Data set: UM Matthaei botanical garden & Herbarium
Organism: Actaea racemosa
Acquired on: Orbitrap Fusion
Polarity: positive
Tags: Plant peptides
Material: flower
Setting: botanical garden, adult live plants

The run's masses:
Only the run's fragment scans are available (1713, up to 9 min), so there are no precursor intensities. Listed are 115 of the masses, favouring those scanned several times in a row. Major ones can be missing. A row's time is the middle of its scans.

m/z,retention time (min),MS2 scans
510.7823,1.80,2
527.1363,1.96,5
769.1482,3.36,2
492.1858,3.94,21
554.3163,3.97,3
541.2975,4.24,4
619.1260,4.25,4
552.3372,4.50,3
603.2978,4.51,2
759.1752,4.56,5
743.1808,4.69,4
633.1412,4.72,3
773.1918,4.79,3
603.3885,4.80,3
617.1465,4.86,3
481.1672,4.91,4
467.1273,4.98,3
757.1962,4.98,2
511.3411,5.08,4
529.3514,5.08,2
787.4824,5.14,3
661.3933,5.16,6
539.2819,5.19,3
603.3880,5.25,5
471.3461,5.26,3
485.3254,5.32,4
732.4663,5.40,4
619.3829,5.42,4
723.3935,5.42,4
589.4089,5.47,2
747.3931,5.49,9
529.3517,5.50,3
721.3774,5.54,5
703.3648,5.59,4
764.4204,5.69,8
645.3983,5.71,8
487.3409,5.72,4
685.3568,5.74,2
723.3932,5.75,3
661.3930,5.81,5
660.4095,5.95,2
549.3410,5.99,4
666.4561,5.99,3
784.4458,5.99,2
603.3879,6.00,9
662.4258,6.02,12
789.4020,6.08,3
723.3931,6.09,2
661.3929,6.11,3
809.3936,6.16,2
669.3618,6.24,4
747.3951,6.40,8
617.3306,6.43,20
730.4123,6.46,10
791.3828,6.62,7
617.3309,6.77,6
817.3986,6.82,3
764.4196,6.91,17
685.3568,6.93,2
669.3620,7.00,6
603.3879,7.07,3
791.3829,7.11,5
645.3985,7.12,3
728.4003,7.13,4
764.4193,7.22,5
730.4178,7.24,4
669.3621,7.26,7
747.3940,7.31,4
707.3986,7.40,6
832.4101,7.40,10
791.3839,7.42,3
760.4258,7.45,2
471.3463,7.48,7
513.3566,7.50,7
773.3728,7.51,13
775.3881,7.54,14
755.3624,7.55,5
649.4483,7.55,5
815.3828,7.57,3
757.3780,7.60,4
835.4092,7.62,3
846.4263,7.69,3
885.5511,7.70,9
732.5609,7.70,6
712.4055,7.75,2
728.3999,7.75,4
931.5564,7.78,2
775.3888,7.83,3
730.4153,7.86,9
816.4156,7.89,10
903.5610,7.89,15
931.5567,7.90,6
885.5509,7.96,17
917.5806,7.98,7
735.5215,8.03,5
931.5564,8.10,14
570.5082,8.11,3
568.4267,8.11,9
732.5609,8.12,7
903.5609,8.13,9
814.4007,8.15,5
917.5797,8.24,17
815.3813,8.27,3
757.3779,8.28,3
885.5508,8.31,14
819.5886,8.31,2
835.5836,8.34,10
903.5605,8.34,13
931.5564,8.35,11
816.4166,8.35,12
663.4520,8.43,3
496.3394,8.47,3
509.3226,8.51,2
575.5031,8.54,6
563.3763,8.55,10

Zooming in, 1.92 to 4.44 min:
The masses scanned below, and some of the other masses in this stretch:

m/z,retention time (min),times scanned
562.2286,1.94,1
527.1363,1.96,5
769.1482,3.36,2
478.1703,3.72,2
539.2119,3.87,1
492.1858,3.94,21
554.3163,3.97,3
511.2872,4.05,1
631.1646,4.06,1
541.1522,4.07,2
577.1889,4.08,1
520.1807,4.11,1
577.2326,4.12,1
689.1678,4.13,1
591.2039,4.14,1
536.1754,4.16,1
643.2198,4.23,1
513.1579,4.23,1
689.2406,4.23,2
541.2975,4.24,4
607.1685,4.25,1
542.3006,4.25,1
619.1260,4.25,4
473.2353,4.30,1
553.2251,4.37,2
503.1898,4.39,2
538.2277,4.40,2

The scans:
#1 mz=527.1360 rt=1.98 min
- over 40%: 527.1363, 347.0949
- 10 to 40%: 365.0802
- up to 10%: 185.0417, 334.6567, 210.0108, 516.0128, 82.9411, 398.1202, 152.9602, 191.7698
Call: The ion is C21H28NaO14+. This scan alone may not settle the call.
Peaks:
  185.0417 C6H10NaO5+
  347.0949 C12H20NaO10+
  527.1363 precursor

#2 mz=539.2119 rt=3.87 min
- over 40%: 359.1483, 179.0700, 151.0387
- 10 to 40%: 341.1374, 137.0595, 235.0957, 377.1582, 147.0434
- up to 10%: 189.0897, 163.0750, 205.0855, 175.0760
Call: Ion C26H35O12+, likely [M+H]+ of C26H34O12; structure open.
Peaks:
  137.0595 C8H9O2+
  147.0434 C9H7O2+
  151.0387 C8H7O3+
  163.0750 C10H11O2+
  175.0760 C11H11O2+
  179.0700 C10H11O3+
  205.0855 C12H13O3+
  235.0957 C13H15O4+
  341.1374 C20H21O5+
  359.1483 C20H23O6+
  377.1582 C20H25O7+

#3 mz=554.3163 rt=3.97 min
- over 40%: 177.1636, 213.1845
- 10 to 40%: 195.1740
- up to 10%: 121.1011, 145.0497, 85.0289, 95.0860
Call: Ion C25H48NO12+, likely [M+NH4]+ of C25H44O12; structure open.
Peaks:
  85.0289 C4H5O2+
  95.0860 C7H11+
  145.0497 C6H9O4+
  177.1636 C13H21+
  195.1740 C13H23O+
  213.1845 C13H25O2+

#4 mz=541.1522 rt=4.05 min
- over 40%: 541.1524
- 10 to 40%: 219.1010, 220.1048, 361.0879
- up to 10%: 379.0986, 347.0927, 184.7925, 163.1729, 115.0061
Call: The ion is C22H30NaO14+. This scan alone may not settle the call.
Peaks:
  219.1010 C13H15O3+
  361.0879 C16H18NaO8+
  379.0986 C16H20NaO9+
  541.1524 precursor
Structure candidates for C22H30O14 [M+Na]+, most likely first:
  Arillatose B, COc1cc(C=CC(=O)OCC2OC(OC3(CO)OC(CO)C(O)C3O)C(O)C(O)C2O)ccc1O, p=0.21
  Sibiricose A5, COc1cc(C=CC(=O)OC2C(O)C(CO)OC2(CO)OC2OC(CO)C(O)C(O)C2O)ccc1O, p=0.11
  COc1cc(C=CC(=O)OC2C(O)C(CO)OC(OC3(CO)OC(CO)C(O)C3O)C2O)ccc1O, p=0.03
  none of these, p=0.65

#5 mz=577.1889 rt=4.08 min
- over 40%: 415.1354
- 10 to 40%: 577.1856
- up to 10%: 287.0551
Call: The ion is C26H34NaO13+.
Peaks:
  287.0551 C15H11O6+
  415.1354 C20H24NaO8+
  577.1856 precursor

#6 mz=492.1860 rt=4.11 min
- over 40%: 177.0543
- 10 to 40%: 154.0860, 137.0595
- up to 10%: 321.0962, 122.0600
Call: Ion C24H30NO10+, likely [M+H]+ of C24H29NO10; structure open.
Peaks:
  122.0600 C7H8NO+
  137.0595 C8H9O2+
  154.0860 C8H12NO2+
  177.0543 C10H9O3+
  321.0962 C16H17O7+

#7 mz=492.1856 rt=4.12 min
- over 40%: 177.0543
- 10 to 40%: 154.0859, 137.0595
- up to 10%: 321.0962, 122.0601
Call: Ion C24H30NO10+, likely [M+H]+ of C24H29NO10; structure open.
Peaks:
  122.0601 C7H8NO+
  137.0595 C8H9O2+
  154.0859 C8H12NO2+
  177.0543 C10H9O3+
  321.0962 C16H17O7+

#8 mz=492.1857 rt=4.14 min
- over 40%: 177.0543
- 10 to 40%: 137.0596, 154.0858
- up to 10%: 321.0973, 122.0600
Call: Ion C24H30NO10+, likely [M+H]+ of C24H29NO10; structure open.
Peaks:
  122.0600 C7H8NO+
  137.0596 C8H9O2+
  154.0858 C8H12NO2+
  177.0543 C10H9O3+
  321.0973 C16H17O7+

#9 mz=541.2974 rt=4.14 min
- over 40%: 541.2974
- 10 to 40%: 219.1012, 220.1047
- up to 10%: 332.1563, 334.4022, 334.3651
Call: Candidate ion formulas, none certain: C23H45N2O12+ 0.12.

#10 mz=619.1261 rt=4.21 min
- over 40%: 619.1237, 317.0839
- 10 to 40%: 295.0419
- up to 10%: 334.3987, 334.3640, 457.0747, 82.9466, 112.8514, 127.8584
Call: The ion is C26H28NaO16+.
Peaks:
  295.0419 C11H12NaO8+
  317.0839 C11H18NaO9+
  457.0747 C20H18NaO11+
  619.1237 precursor
Structure candidates for C26H28O16 [M+Na]+, most likely first:
  O=c1c(O)c(-c2ccc(O)c(O)c2)oc2cc(OC3OC(COC4OCC(O)C(O)C4O)C(O)C(O)C3O)cc(O)c12, p=0.10
  Quercetin 3-sambubioside, O=c1c(OC2OC(CO)C(O)C(O)C2OC2OCC(O)C(O)C2O)c(-c2ccc(O)c(O)c2)oc2cc(O)cc(O)c12, p=0.06
  O=c1c(OC2C(O)COC(OCC3OC(O)C(O)C(O)C3O)C2O)c(-c2ccc(O)c(O)c2)oc2cc(O)cc(O)c12, p=0.05
  Quercetin-3-O-vicianoside, O=c1c(OC2OC(COC3OCC(O)C(O)C3O)C(O)C(O)C2O)c(-c2ccc(O)c(O)c2)oc2cc(O)cc(O)c12, p=0.05
  O=c1c(OC2OCC(OC3OC(CO)C(O)C(O)C3O)C(O)C2O)c(-c2ccc(O)c(O)c2)oc2cc(O)cc(O)c12, p=0.05
  none of these, p=0.69

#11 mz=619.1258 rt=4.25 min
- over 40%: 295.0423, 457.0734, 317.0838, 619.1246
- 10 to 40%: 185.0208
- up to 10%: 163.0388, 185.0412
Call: Ion C26H28NaO16+, likely [M+Na]+ of C26H28O16; structure open.
Peaks:
  163.0388 C9H7O3+
  185.0208 C9H6NaO3+
  295.0423 C11H12NaO8+
  317.0838 C11H18NaO9+
  457.0734 C20H18NaO11+
  619.1246 precursor

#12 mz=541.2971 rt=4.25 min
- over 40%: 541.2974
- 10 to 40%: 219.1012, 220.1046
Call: Candidate ion formulas, none certain: C23H45N2O12+ 0.15.

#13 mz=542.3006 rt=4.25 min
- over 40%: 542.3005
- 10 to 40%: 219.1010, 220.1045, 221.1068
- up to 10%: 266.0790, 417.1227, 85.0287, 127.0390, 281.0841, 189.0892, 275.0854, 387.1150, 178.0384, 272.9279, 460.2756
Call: Low-mass fragments fit 127.0390 C6H7O3+, 85.0287 C4H5O2+.

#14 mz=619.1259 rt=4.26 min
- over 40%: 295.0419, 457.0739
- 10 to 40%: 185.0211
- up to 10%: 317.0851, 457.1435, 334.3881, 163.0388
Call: Ion C26H28NaO16+, likely [M+Na]+ of C26H28O16; structure open.
Peaks:
  163.0388 C9H7O3+
  185.0211 C9H6NaO3+
  295.0419 C11H12NaO8+
  317.0851 C11H18NaO9+
  457.0739 C20H18NaO11+

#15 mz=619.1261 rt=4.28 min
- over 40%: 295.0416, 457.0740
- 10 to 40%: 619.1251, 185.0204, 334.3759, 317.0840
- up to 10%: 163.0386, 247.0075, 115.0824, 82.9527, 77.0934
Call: Ion C26H28NaO16+, likely [M+Na]+ of C26H28O16; structure open.
Peaks:
  163.0386 C9H7O3+
  185.0204 C9H6NaO3+
  295.0416 C11H12NaO8+
  317.0840 C11H18NaO9+
  457.0740 C20H18NaO11+
  619.1251 precursor

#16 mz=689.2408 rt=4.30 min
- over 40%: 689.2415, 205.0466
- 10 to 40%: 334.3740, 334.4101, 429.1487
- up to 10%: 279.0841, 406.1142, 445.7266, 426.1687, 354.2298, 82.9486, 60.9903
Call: Ion C32H42NaO15+, likely [M+Na]+ of C32H42O15; structure open. This scan alone may not settle the call.
Peaks:
  205.0466 C9H10NaO4+
  279.0841 C12H16NaO6+
  426.1687 C24H26O7+•
  689.2415 precursor

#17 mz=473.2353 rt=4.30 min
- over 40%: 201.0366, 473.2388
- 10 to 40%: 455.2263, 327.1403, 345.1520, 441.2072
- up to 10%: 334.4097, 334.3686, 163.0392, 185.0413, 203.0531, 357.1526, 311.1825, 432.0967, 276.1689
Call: Ion C21H38NaO10+, likely [M+Na]+ of C21H38O10; structure open.
Peaks:
  163.0392 C9H7O3+
  185.0413 C6H10NaO5+
  203.0531 C6H12NaO6+
  311.1825 C15H28NaO5+
  327.1403 C14H24NaO7+
  345.1520 C14H26NaO8+
  357.1526 C15H26NaO8+
  455.2263 C21H36NaO9+ (H2O lost)
  473.2388 precursor

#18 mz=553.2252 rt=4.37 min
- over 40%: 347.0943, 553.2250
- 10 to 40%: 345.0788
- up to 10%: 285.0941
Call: Ion C25H38NaO12+, likely [M+Na]+ of C25H38O12; structure open.
Peaks:
  285.0941 C11H18NaO7+
  345.0788 C12H18NaO10+
  347.0943 C12H20NaO10+
  553.2250 precursor
Structure candidates for C25H38O12 [M+Na]+, most likely first:
  CC1=CC(=O)CC(C)(C)C1(O)C=CC(C)OC1OC(COC(=O)CC(C)(O)CC(=O)O)C(O)C(O)C1O, p=0.12
  none of these, p=0.88

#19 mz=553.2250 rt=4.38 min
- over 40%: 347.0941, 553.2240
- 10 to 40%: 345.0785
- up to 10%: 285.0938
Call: Ion C25H38NaO12+, likely [M+Na]+ of C25H38O12; structure open.
Peaks:
  285.0938 C11H18NaO7+
  345.0785 C12H18NaO10+
  347.0941 C12H20NaO10+
  553.2240 precursor
Structure candidates for C25H38O12 [M+Na]+, most likely first:
  CC1=CC(=O)CC(C)(C)C1(O)C=CC(C)OC1OC(COC(=O)CC(C)(O)CC(=O)O)C(O)C(O)C1O, p=0.12
  none of these, p=0.88

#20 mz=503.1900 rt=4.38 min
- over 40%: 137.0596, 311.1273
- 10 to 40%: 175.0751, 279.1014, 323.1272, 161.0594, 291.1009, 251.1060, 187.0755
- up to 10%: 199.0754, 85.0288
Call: The ion is C26H31O10+.
Peaks:
  85.0288 C4H5O2+
  137.0596 C8H9O2+
  161.0594 C10H9O2+
  175.0751 C11H11O2+
  187.0755 C12H11O2+
  199.0754 C13H11O2+
  251.1060 C17H15O2+
  279.1014 C18H15O3+
  291.1009 C19H15O3+
  311.1273 C19H19O4+
  323.1272 C20H19O4+

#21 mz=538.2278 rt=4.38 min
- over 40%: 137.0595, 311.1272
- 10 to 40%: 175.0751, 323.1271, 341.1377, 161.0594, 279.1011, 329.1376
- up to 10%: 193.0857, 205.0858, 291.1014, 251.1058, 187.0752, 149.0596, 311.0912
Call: Tentatively COc1cc(C2Oc3c(OC)cc(C=CCO)cc3C2COC2OC(CO)C(O)C(O)C2O)ccc1O or a related isomer (C26H32O11, [M+NH4]+).
Peaks:
  137.0595 C8H9O2+
  149.0596 C9H9O2+
  161.0594 C10H9O2+
  175.0751 C11H11O2+
  187.0752 C12H11O2+
  193.0857 C11H13O3+
  205.0858 C12H13O3+
  251.1058 C17H15O2+
  279.1011 C18H15O3+
  291.1014 C19H15O3+
  311.1272 C19H19O4+
  329.1376 C19H21O5+
  341.1377 C20H21O5+

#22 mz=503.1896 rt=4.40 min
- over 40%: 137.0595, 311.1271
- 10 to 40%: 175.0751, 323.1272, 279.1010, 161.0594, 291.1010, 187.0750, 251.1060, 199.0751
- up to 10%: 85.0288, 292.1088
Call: Comes out with scan 21, and together they fit one molecule, C26H32O11, as [M+NH4]+ there and [M+H-H2O]+ here. That would make the ion C26H31O10+.
Peaks:
  85.0288 C4H5O2+
  137.0595 C8H9O2+
  161.0594 C10H9O2+
  175.0751 C11H11O2+
  187.0750 C12H11O2+
  199.0751 C13H11O2+
  251.1060 C17H15O2+
  279.1010 C18H15O3+
  291.1010 C19H15O3+
  311.1271 C19H19O4+
  323.1272 C20H19O4+

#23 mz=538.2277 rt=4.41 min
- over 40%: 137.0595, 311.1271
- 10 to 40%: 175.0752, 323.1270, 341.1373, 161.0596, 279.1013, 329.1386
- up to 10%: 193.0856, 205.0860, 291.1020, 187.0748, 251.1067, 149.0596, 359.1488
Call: [M+NH4]+ of C26H32O11. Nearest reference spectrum Dehydrodiconiferyl alcohol 4-O-beta-D-glucopyranoside, COc1cc(C2Oc3c(OC)cc(C=CCO)cc3C2CO)ccc1OC1OC(CO)C(O)C(O)C1O; the fit is partial, so an isomer is as likely.
Peaks:
  137.0595 C8H9O2+
  149.0596 C9H9O2+
  161.0596 C10H9O2+
  175.0752 C11H11O2+
  187.0748 C12H11O2+
  193.0856 C11H13O3+
  205.0860 C12H13O3+
  251.1067 C17H15O2+
  279.1013 C18H15O3+
  291.1020 C19H15O3+
  311.1271 C19H19O4+
  329.1386 C19H21O5+
  341.1373 C20H21O5+
  359.1488 C20H23O6+

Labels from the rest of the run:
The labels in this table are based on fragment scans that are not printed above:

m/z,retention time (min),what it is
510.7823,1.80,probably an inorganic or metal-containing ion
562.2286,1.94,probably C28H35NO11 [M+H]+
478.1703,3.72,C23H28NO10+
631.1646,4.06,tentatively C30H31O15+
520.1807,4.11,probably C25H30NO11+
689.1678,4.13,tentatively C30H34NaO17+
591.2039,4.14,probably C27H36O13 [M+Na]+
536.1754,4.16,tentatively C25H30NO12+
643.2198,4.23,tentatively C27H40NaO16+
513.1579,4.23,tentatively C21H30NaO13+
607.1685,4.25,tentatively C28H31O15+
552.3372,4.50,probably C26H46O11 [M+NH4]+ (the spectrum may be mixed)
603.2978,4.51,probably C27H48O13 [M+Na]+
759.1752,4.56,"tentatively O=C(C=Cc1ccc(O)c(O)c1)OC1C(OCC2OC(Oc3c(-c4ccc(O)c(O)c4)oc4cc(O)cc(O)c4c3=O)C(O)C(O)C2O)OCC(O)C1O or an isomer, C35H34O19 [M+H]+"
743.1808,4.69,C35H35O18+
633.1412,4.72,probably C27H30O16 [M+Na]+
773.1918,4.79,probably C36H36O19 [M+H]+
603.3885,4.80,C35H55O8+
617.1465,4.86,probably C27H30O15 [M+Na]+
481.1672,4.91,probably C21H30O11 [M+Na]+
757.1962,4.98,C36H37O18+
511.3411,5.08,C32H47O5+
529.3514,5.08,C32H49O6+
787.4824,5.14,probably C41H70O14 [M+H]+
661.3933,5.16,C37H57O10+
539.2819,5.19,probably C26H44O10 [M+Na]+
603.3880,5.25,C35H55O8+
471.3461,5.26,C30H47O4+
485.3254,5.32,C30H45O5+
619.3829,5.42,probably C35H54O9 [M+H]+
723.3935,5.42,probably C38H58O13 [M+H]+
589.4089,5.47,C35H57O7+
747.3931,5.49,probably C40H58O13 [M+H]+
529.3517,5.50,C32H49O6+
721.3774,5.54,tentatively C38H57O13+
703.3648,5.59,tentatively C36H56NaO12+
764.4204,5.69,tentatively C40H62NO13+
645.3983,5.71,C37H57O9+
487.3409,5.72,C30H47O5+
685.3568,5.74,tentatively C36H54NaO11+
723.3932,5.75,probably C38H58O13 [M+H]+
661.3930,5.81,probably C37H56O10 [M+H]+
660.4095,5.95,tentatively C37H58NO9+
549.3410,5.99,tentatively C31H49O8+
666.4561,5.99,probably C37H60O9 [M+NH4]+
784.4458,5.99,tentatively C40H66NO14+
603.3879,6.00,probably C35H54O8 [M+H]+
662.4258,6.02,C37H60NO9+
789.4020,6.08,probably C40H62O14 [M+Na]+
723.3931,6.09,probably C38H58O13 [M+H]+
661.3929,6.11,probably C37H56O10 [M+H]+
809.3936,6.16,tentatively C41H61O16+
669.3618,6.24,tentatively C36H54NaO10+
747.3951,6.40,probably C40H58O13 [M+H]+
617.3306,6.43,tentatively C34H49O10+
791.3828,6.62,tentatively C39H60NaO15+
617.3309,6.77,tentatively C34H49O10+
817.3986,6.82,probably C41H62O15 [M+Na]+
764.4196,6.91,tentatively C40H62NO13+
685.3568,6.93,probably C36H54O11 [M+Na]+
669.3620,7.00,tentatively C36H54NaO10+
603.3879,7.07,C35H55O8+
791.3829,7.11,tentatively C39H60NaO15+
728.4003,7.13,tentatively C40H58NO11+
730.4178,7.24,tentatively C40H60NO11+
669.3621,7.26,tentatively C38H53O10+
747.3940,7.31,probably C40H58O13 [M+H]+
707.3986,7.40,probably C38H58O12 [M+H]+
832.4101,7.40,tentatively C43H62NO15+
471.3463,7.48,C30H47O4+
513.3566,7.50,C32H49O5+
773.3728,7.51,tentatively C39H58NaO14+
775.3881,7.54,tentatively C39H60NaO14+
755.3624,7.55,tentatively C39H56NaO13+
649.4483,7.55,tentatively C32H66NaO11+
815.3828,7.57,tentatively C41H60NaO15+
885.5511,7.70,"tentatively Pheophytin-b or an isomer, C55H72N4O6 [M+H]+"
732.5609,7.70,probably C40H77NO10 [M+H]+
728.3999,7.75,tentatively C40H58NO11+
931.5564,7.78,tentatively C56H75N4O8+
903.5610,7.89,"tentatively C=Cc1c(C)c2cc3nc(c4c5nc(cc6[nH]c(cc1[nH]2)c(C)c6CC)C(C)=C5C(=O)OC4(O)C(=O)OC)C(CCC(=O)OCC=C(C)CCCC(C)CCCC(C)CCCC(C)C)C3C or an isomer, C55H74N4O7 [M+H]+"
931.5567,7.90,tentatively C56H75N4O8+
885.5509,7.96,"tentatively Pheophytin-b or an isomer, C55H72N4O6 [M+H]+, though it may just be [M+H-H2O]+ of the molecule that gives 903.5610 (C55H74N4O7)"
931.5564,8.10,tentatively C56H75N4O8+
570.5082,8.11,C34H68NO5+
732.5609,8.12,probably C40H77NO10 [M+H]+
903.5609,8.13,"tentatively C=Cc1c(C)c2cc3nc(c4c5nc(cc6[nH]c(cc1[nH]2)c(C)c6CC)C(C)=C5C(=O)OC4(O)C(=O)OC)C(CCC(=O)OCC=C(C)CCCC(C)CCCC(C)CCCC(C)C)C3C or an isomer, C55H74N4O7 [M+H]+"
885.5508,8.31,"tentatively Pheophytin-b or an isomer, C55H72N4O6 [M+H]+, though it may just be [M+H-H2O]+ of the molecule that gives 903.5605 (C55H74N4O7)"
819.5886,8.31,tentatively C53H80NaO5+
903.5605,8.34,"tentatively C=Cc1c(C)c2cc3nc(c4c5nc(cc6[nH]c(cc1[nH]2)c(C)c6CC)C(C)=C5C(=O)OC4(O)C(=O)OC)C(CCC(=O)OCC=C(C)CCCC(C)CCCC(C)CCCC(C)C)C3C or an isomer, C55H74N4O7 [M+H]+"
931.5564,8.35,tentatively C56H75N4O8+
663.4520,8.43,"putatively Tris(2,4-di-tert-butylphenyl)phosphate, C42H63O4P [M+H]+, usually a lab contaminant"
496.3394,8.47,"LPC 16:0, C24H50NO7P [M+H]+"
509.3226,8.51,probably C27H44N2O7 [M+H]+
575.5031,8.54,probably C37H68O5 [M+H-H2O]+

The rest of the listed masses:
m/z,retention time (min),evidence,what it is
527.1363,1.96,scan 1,probably C21H28NaO14+
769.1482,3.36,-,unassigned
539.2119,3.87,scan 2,probably C26H34O12 [M+H]+
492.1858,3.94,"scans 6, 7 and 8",probably C24H29NO10 [M+H]+
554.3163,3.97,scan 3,probably C25H44O12 [M+NH4]+
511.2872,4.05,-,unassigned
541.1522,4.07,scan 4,probably C22H30NaO14+
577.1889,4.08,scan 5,C26H34NaO13+
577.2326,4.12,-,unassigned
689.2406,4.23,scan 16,probably C32H42O15 [M+Na]+
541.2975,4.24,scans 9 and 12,unassigned
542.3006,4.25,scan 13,unassigned
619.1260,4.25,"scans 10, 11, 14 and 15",probably C26H28O16 [M+Na]+
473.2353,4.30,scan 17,probably C21H38O10 [M+Na]+
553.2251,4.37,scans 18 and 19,probably C25H38O12 [M+Na]+
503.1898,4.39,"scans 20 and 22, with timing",probably [M+H-H2O]+ of the molecule that gives 538.2277 (C26H32O11)
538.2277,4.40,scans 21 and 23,"tentatively COc1cc(C2Oc3c(OC)cc(C=CCO)cc3C2COC2OC(CO)C(O)C(O)C2O)ccc1O or an isomer, C26H32O11 [M+NH4]+"
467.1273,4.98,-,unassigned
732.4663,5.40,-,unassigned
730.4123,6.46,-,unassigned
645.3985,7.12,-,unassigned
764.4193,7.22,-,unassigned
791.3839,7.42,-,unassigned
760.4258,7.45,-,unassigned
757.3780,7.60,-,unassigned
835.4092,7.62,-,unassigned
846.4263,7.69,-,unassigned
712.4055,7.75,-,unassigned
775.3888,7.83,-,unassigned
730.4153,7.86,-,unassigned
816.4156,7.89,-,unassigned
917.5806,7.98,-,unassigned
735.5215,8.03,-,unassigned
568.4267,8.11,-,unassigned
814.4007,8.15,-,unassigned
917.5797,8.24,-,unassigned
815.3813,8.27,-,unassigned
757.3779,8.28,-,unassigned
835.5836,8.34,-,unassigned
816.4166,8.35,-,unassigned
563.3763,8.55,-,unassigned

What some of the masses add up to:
- At 4.40 min, 2 masses probably come from one molecule, tentatively COc1cc(C2Oc3c(OC)cc(C=CCO)cc3C2COC2OC(CO)C(O)C(O)C2O)ccc1O or an isomer (C26H32O11): 538.2277 [M+NH4]+ and 503.1898 [M+H-H2O]+.